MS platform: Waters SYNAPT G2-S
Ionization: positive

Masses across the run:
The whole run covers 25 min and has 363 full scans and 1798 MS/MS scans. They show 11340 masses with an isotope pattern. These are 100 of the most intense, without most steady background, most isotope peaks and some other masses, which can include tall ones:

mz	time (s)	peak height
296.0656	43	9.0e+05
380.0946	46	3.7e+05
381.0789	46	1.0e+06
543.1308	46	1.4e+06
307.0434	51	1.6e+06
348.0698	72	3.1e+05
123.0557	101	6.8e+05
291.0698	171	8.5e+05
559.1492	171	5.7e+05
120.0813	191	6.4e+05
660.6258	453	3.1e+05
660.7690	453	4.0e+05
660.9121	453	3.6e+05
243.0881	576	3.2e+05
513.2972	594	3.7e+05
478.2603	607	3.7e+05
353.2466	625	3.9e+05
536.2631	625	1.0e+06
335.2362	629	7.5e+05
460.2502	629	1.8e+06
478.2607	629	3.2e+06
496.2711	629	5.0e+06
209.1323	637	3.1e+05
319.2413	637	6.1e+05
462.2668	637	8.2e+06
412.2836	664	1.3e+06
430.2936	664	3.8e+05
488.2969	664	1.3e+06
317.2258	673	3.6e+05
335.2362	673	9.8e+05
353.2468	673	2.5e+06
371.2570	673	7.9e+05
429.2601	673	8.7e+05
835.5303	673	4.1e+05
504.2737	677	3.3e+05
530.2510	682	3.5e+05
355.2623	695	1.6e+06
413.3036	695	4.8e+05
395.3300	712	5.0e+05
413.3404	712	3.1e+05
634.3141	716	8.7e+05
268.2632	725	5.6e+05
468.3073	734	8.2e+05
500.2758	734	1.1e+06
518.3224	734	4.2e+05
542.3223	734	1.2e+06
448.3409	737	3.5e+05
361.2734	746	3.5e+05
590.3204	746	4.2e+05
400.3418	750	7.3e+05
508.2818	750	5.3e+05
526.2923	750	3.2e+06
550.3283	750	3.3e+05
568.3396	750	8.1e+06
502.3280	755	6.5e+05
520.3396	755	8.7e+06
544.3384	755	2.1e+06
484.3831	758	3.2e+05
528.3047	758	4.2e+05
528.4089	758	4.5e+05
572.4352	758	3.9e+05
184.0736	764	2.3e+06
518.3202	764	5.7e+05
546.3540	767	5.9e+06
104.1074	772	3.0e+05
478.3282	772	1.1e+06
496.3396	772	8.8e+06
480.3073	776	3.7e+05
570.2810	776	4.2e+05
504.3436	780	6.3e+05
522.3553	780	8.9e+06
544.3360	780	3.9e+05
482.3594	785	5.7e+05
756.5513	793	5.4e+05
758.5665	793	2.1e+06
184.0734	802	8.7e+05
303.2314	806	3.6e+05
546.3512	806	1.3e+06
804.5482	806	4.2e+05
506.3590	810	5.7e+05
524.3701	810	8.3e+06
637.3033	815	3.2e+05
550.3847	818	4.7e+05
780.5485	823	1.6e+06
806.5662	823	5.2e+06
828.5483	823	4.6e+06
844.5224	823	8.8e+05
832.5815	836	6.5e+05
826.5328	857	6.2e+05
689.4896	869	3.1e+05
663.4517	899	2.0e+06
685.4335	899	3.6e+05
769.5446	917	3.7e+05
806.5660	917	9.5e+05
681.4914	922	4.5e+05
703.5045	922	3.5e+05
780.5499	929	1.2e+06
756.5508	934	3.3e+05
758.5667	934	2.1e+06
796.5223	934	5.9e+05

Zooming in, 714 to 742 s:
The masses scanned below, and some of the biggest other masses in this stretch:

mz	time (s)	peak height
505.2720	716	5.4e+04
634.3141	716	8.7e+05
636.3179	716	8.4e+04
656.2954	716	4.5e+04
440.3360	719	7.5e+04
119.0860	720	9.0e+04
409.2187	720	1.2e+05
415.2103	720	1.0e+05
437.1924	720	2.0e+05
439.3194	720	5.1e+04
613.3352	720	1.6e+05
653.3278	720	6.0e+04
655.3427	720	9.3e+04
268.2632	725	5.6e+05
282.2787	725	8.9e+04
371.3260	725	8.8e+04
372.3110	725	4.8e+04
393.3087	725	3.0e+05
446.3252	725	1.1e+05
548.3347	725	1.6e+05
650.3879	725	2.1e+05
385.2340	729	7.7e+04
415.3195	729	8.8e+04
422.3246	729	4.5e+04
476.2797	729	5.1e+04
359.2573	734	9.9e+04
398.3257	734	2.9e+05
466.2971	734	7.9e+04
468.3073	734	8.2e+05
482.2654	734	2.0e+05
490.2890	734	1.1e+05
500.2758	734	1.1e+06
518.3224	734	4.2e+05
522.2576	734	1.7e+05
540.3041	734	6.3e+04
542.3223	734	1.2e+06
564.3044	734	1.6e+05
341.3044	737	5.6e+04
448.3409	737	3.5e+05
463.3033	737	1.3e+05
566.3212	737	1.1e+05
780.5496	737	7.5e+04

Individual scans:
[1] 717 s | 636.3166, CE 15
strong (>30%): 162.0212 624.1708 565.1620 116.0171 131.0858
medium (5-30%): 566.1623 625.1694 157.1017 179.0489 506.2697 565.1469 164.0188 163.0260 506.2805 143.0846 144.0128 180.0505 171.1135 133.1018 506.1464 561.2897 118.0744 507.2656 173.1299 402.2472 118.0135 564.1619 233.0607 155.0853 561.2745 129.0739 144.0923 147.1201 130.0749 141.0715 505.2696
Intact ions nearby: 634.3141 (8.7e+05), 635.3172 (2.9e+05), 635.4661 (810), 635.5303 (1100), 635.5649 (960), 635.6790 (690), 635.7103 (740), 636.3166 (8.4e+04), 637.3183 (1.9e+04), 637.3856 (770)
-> Losses from the precursor: C2H5NO2 to 561.2897. Small ions: 171.1135 C8H15N2O2+, 157.1017 C12H13+, 155.0853 C12H11+, 133.1018 C10H13+, 131.0858 C10H11+.

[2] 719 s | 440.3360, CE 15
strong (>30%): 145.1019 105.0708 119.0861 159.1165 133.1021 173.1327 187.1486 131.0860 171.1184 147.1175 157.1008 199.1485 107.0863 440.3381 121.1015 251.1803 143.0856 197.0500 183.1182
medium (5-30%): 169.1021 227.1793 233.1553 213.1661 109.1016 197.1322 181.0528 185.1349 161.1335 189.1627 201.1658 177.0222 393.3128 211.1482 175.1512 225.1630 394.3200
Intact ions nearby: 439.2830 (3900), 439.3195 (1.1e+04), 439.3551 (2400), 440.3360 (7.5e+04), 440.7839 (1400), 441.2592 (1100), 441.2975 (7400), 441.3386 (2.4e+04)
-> Ion formula probably C25H46NO5+. Estimated probability 0.59.
Fragment ions:
105.0708 = C8H9+
107.0863 = C8H11+
109.1016 = C8H13+
119.0861 = C9H11+
121.1015 = C9H13+
131.0860 = C10H11+
133.1021 = C10H13+
143.0856 = C11H11+
145.1019 = C11H13+
147.1175 = C11H15+
157.1008 = C12H13+
159.1165 = C12H15+
161.1335 = C12H17+
169.1021 = C13H13+
173.1327 = C13H17+
183.1182 = C14H15+
187.1486 = C14H19+
197.1322 = C15H17+
199.1485 = C15H19+
211.1482 = C16H19+
227.1793 = C17H23+
233.1553 = C15H21O2+
440.3381 = C25H46NO5+ (precursor)

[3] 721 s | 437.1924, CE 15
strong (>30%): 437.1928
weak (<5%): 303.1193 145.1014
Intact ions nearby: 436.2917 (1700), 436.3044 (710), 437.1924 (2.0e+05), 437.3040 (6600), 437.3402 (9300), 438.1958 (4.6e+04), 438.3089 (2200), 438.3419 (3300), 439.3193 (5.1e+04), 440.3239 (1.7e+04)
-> Ion formula probably C24H30NaO6+. A better scan would help confirm this.

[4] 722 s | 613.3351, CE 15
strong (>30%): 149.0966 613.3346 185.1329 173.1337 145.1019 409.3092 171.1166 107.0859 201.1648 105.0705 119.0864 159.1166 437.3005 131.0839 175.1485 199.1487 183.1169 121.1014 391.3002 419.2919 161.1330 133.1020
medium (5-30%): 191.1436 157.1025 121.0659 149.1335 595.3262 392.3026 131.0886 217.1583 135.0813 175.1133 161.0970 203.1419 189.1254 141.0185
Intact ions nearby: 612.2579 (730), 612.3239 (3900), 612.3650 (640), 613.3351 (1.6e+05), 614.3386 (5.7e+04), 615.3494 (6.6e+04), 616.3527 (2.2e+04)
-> Losses from the precursor: H2O to 595.3262. Small ions: 173.1337 C13H17+, 171.1166 C13H15+, 161.1330 C12H17+, 159.1166 C12H15+, 149.1335 C11H17+, 149.0966 C10H13O+, 145.1019 C11H13+, 135.0813 C9H11O+, 133.1020 C10H13+, 121.1014 C9H13+, 121.0659 C8H9O+, 119.0864 C9H11+, 107.0859 C8H11+, 105.0705 C8H9+.

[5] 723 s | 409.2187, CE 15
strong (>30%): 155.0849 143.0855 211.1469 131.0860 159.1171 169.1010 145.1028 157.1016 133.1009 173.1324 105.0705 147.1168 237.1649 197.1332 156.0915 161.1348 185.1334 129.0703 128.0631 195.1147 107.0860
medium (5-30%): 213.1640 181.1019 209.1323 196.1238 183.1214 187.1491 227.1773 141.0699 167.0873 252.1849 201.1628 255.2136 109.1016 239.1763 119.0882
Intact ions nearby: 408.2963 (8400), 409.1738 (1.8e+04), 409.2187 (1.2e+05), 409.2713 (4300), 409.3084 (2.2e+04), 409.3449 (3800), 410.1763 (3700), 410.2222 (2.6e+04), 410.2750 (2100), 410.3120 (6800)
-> Ion formula probably C20H34NaO7+. A better scan would help confirm this. Estimated probability 0.71.
Fragment ions:
105.0705 = C8H9+
107.0860 = C8H11+
109.1016 = C8H13+
128.0631 = C10H8+•
129.0703 = C10H9+
131.0860 = C10H11+
133.1009 = C10H13+
141.0699 = C11H9+
143.0855 = C11H11+
147.1168 = C11H15+
157.1016 = C12H13+
159.1171 = C12H15+
169.1010 = C13H13+
173.1324 = C13H17+
181.1019 = C14H13+
185.1334 = C14H17+
187.1491 = C14H19+
197.1332 = C15H17+
209.1323 = C16H17+
213.1640 = C16H21+
237.1649 = C18H21+

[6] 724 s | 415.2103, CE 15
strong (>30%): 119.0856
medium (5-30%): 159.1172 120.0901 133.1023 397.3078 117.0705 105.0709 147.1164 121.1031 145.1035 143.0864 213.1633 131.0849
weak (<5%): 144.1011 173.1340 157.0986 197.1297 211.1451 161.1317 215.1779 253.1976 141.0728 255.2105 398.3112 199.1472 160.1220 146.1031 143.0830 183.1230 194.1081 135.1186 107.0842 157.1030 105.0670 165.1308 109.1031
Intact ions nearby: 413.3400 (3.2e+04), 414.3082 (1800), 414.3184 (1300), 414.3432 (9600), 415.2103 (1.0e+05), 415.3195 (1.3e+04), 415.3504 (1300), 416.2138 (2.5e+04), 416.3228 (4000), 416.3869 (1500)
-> Ion formula probably C24H31O6+. A better scan would help confirm this. Estimated probability 0.89.
Fragment ions:
105.0709 = C8H9+
117.0705 = C9H9+
119.0856 = C9H11+
131.0849 = C10H11+
133.1023 = C10H13+
143.0864 = C11H11+
147.1164 = C11H15+
159.1172 = C12H15+

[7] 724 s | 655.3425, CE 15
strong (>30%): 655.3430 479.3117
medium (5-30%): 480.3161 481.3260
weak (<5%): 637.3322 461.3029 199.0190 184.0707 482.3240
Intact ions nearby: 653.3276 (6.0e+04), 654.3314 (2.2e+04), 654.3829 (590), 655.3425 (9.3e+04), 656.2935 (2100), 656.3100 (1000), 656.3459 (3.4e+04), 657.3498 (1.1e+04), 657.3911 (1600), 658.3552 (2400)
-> Candidate ion formulas, none certain: C32H51N2O12+, score 0.54. The first would be C32H50N2O12 as [M+H]+. Assuming C32H51N2O12+: peaks explained: 637.3322 C32H49N2O11+, 479.3117 C26H43N2O6+. Losses from the precursor: C6H8O6 to 479.3117.

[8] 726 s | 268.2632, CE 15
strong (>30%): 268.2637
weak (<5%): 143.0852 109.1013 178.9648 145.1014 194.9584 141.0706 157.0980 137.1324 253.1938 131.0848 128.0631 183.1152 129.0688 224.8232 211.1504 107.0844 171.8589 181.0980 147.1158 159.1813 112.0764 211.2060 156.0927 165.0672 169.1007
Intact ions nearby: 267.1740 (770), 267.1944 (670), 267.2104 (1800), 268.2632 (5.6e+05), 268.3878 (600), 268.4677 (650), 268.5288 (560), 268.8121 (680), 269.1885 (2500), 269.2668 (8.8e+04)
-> Composition C17H34NO+; not identified further. A better scan would help confirm this.

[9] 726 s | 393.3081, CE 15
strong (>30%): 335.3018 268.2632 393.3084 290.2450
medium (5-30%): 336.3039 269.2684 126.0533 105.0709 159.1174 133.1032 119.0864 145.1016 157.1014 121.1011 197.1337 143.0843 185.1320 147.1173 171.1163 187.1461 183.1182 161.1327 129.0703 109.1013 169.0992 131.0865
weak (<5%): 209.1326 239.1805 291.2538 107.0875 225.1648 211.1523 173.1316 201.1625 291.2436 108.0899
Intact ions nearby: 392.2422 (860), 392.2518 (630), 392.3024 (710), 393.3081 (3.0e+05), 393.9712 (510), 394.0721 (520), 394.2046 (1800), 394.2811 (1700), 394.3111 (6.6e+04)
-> Ion formula probably C21H42N2NaO3+. Estimated probability 0.51.
Possible structures for C21H42N2O3 [M+Na]+ (probability):
Myristamidopropyl betaine, CCCCCCCCCCCCCC(=O)NCCC[N+](C)(C)CC(=O)[O-] 0.48
not listed 0.52
Fragment ions:
105.0709 = C8H9+
109.1013 = C8H13+
119.0864 = C9H11+
121.1011 = C9H13+
126.0533 = C4H9NNaO2+
129.0703 = C10H9+
131.0865 = C10H11+
145.1016 = C11H13+
147.1173 = C11H15+
157.1014 = C12H13+
159.1174 = C12H15+
161.1327 = C12H17+
183.1182 = C14H15+
197.1337 = C15H17+
268.2632 = C17H34NO+
290.2450 = C17H33NNaO+
393.3084 = C21H42N2NaO3+ (precursor)

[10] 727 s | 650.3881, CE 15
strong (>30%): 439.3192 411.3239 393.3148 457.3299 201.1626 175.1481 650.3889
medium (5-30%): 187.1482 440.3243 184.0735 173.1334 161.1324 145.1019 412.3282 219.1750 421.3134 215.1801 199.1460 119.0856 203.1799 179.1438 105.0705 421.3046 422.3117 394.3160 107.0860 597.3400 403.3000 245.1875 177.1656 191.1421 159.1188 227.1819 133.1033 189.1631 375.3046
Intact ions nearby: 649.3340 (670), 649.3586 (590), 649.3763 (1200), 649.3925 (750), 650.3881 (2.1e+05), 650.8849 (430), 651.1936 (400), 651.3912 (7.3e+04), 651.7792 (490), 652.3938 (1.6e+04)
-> Ion formula probably C35H56NO10+. This spectrum alone may not be enough to confirm it.

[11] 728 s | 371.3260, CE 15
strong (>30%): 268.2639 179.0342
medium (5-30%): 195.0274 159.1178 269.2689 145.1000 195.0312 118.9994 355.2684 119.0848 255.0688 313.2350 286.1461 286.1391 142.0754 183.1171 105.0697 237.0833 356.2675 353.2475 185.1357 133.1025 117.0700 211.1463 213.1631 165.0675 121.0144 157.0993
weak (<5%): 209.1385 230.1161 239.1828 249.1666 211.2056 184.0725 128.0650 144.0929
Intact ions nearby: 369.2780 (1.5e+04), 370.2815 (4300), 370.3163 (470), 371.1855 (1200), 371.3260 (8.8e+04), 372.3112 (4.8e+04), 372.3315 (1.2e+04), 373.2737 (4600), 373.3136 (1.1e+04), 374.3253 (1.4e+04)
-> Ion formula probably C21H43N2O3+. A better scan would help confirm this.

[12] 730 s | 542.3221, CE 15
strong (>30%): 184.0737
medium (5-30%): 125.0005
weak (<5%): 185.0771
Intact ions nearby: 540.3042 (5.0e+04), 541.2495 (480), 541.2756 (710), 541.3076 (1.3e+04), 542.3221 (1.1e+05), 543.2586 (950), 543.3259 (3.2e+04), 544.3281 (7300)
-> Probably LPC 20:5, C28H48NO7P, as [M+H]+. Estimated probability 0.84.
Fragment ions:
125.0005 = C2H6O4P+
184.0737 = C5H15NO4P+

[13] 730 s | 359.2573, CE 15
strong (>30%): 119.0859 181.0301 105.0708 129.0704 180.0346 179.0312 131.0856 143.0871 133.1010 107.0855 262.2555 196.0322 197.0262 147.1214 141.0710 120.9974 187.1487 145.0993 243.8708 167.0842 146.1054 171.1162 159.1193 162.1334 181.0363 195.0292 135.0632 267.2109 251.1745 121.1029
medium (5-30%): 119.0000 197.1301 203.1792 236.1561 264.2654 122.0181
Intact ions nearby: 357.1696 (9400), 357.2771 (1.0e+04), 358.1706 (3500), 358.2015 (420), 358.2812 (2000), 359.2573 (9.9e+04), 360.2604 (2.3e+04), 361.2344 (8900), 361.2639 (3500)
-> Ion formula probably C23H35O3+. May be an in-source fragment. Some main peaks are unassigned, so the spectrum may be mixed.

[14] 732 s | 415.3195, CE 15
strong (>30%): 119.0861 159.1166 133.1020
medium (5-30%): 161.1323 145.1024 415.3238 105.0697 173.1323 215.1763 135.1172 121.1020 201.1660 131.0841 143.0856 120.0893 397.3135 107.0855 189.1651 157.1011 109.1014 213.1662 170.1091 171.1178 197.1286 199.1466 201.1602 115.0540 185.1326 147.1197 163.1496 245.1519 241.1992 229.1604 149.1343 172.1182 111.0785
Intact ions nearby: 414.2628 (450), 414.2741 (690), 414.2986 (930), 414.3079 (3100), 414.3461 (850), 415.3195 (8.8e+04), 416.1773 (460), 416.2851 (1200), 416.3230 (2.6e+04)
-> Composition C27H43O3+; not identified further. Estimated probability 0.99.
Possible structures (probability):
CCC1C(O)C2C(CC(O)C3(C)C(C(C)CC(C)C(=O)O)CCC23)C2(C)CCC(O)CC12 as [M+H-2H2O]+ 0.06
CCCC1C(=O)C2C3CCC(C(C)CCC(=O)O)C3(C)CCC2C2(C)CCC(O)CC12 as [M+H-H2O]+ 0.04
1beta,3alpha,7alpha-trihydroxy-5beta-cholestan-26-oic acid, CC(CCCC(C)C1CCC2C3C(O)CC4CC(O)CC(O)C4(C)C3CCC12C)C(=O)O as [M+H-2H2O]+ 0.03
not listed 0.87
Fragment ions:
105.0697 = C8H9+
107.0855 = C8H11+
109.1014 = C8H13+
115.0540 = C9H7+
119.0861 = C9H11+
121.1020 = C9H13+
133.1020 = C10H13+
135.1172 = C10H15+
143.0856 = C11H11+
145.1024 = C11H13+
157.1011 = C12H13+
159.1166 = C12H15+
161.1323 = C12H17+
170.1091 = C13H14+•
171.1178 = C13H15+
173.1323 = C13H17+
185.1326 = C14H17+
189.1651 = C14H21+
229.1604 = C16H21O+
415.3238 = C27H43O3+ (precursor)

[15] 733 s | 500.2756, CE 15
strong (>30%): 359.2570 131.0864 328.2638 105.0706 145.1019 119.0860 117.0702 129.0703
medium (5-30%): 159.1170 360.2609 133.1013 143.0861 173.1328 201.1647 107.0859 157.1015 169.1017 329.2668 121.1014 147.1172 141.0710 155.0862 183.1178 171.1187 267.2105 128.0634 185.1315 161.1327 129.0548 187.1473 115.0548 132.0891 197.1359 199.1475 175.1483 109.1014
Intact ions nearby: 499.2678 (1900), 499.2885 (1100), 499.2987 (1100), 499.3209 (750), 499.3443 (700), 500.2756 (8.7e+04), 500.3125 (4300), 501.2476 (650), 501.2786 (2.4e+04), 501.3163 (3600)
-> Lipid: LPE 20:5 (C25H42NO7P, [M+H]+).
Fragment ions:
105.0706 = C8H9+
107.0859 = C8H11+
109.1014 = C8H13+
115.0548 = C9H7+
117.0702 = C9H9+
119.0860 = C9H11+
121.1014 = C9H13+
129.0548 = C6H9O3+
129.0703 = C10H9+
131.0864 = C10H11+
133.1013 = C10H13+
141.0710 = C11H9+
143.0861 = C11H11+
145.1019 = C11H13+
147.1172 = C11H15+
155.0862 = C12H11+
157.1015 = C12H13+
159.1170 = C12H15+
161.1327 = C12H17+
169.1017 = C13H13+
173.1328 = C13H17+
175.1483 = C13H19+
183.1178 = C14H15+
201.1647 = C15H21+
328.2638 = C22H34NO+

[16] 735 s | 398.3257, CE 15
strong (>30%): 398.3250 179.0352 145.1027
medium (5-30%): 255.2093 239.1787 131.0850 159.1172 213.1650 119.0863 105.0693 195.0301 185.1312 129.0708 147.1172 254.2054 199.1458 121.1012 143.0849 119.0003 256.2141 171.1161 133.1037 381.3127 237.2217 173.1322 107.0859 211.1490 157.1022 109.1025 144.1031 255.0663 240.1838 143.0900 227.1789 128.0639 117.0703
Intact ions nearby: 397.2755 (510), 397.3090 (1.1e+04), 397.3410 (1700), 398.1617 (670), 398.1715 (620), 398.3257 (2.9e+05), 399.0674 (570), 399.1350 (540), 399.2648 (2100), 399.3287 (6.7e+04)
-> Small ions: 173.1322 C13H17+, 159.1172 C12H15+, 157.1022 C12H13+, 147.1172 C11H15+, 144.1031 C7H14NO2+, 129.0708 C10H9+, 121.1012 C9H13+, 119.0863 C9H11+, 117.0703 C9H9+, 107.0859 C8H11+.

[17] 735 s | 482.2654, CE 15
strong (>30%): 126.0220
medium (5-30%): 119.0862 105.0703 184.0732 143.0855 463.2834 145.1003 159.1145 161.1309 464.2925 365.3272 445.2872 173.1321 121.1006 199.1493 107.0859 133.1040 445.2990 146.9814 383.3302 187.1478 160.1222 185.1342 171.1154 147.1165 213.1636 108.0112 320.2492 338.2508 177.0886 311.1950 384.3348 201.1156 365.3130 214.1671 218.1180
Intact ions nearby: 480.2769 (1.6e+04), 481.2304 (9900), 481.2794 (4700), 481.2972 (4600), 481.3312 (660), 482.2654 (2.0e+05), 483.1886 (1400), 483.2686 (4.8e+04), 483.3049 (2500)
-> Ion formula probably C25H41NO6P+. Another ion of the same compound would help confirm this.

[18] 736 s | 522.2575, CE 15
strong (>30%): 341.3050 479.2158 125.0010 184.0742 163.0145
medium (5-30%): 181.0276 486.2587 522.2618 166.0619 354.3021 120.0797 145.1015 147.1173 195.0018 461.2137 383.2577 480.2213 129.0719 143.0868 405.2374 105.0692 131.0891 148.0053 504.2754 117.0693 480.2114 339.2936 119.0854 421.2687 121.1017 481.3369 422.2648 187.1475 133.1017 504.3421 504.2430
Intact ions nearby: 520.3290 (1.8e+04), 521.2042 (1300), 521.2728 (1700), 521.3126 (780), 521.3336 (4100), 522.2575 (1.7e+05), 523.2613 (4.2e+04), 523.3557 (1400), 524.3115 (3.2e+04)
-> Comes out with scan 15, and the two masses fit one molecule, C25H42NO7P, as [M+H]+ there and [M+Na]+ here. Probably LPE 20:5, C25H42NO7P, as [M+Na]+. Another ion of the same compound would help confirm this. Estimated probability 0.72.
Fragment ions:
117.0693 = C9H9+
119.0854 = C9H11+
120.0797 = C6H11NNa+
121.1017 = C9H13+
133.1017 = C10H13+
143.0868 = C11H11+
145.1015 = C11H13+
147.1173 = C11H15+
163.0145 = C3H9NaO4P+
341.3050 = C21H41O3+
354.3021 = C21H40NO3+
480.2114 = C22H36NNaO7P+ (loss of C3H6)
522.2618 = C25H42NNaO7P+ (precursor)

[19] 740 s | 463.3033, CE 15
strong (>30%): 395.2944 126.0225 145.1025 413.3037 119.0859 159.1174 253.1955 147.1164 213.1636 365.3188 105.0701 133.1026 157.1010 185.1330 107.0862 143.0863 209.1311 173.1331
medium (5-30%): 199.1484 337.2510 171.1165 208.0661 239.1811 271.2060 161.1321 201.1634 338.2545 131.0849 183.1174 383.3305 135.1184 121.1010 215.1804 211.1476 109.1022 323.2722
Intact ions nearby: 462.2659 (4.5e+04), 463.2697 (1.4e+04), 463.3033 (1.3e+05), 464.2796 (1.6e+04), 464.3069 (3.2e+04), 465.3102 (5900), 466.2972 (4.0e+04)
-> Ion formula probably C27H43O6+. Estimated probability 0.52.
Fragment ions:
105.0701 = C8H9+
107.0862 = C8H11+
109.1022 = C8H13+
119.0859 = C9H11+
121.1010 = C9H13+
133.1026 = C10H13+
143.0863 = C11H11+
145.1025 = C11H13+
147.1164 = C11H15+
157.1010 = C12H13+
159.1174 = C12H15+
161.1321 = C12H17+
171.1165 = C13H15+
173.1331 = C13H17+
183.1174 = C14H15+
185.1330 = C14H17+
199.1484 = C15H19+
201.1634 = C15H21+
213.1636 = C16H21+
215.1804 = C16H23+
239.1811 = C18H23+
253.1955 = C19H25+
271.2060 = C19H27O+

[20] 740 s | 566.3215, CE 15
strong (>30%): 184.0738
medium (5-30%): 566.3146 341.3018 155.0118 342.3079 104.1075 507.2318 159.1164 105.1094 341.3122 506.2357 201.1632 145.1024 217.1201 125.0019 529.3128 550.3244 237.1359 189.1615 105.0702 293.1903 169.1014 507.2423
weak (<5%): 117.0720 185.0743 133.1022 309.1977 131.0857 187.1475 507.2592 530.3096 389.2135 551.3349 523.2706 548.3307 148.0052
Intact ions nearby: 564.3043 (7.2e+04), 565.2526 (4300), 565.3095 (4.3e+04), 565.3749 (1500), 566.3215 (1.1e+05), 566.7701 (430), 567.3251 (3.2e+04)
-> Small ions: 169.1014 C13H13+, 145.1024 C11H13+, 105.0702 C8H9+, 104.1075 C5H14NO+. Possible markers: 104.1075 (choline).

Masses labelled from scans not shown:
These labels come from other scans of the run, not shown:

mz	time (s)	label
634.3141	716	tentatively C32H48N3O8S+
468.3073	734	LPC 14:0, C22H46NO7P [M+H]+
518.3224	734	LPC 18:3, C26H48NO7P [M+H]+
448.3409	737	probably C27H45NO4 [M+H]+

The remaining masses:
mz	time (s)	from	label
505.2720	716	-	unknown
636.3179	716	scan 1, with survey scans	probably an isotope peak of 634.3141
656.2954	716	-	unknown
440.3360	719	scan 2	tentatively C25H46NO5+
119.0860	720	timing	probably an in-source fragment of the molecule that gives 415.2103 (tentatively C24H31O6+)
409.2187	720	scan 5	tentatively C20H34NaO7+
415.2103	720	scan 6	tentatively C24H31O6+
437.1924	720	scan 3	tentatively C24H30NaO6+
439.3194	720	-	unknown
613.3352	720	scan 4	unknown
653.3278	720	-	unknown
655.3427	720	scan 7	unknown
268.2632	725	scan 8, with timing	C17H34NO+, probably an in-source fragment of the molecule that gives 393.3087 (tentatively C21H42N2NaO3+)
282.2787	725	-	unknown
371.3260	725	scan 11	tentatively C21H43N2O3+
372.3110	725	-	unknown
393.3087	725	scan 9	tentatively C21H42N2NaO3+
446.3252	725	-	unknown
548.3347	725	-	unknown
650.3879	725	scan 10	tentatively C35H56NO10+
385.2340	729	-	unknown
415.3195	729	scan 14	C27H43O3+
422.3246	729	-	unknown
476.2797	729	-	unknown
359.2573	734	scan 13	tentatively C23H35O3+ (the spectrum may be mixed)
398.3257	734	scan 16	unknown
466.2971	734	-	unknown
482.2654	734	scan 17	tentatively C25H41NO6P+
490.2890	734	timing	probably [M+Na]+ of the molecule that gives 468.3073 (LPC 14:0)
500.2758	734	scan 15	LPE 20:5, C25H42NO7P [M+H]+
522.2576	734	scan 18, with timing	probably [M+Na]+ of the molecule that gives 500.2758 (LPE 20:5)
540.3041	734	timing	probably [M+Na]+ of the molecule that gives 518.3224 (LPC 18:3)
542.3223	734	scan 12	likely LPC 20:5, C28H48NO7P [M+H]+
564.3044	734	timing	probably [M+Na]+ of the molecule that gives 542.3223 (likely LPC 20:5)
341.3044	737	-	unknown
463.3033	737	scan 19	tentatively C27H43O6+
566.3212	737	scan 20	unknown
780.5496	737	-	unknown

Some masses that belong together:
- At 734 s, 2 masses probably come from one molecule, likely LPC 20:5 (C28H48NO7P): 542.3223 [M+H]+ and 564.3044 [M+Na]+.
- At 734 s, 2 masses probably come from one molecule, LPE 20:5 (C25H42NO7P): 500.2758 [M+H]+ and 522.2576 [M+Na]+.
- At 734 s, 2 masses probably come from one molecule, LPC 14:0 (C22H46NO7P): 468.3073 [M+H]+ and 490.2890 [M+Na]+.
- At 734 s, 2 masses probably come from one molecule, LPC 18:3 (C26H48NO7P): 518.3224 [M+H]+ and 540.3041 [M+Na]+.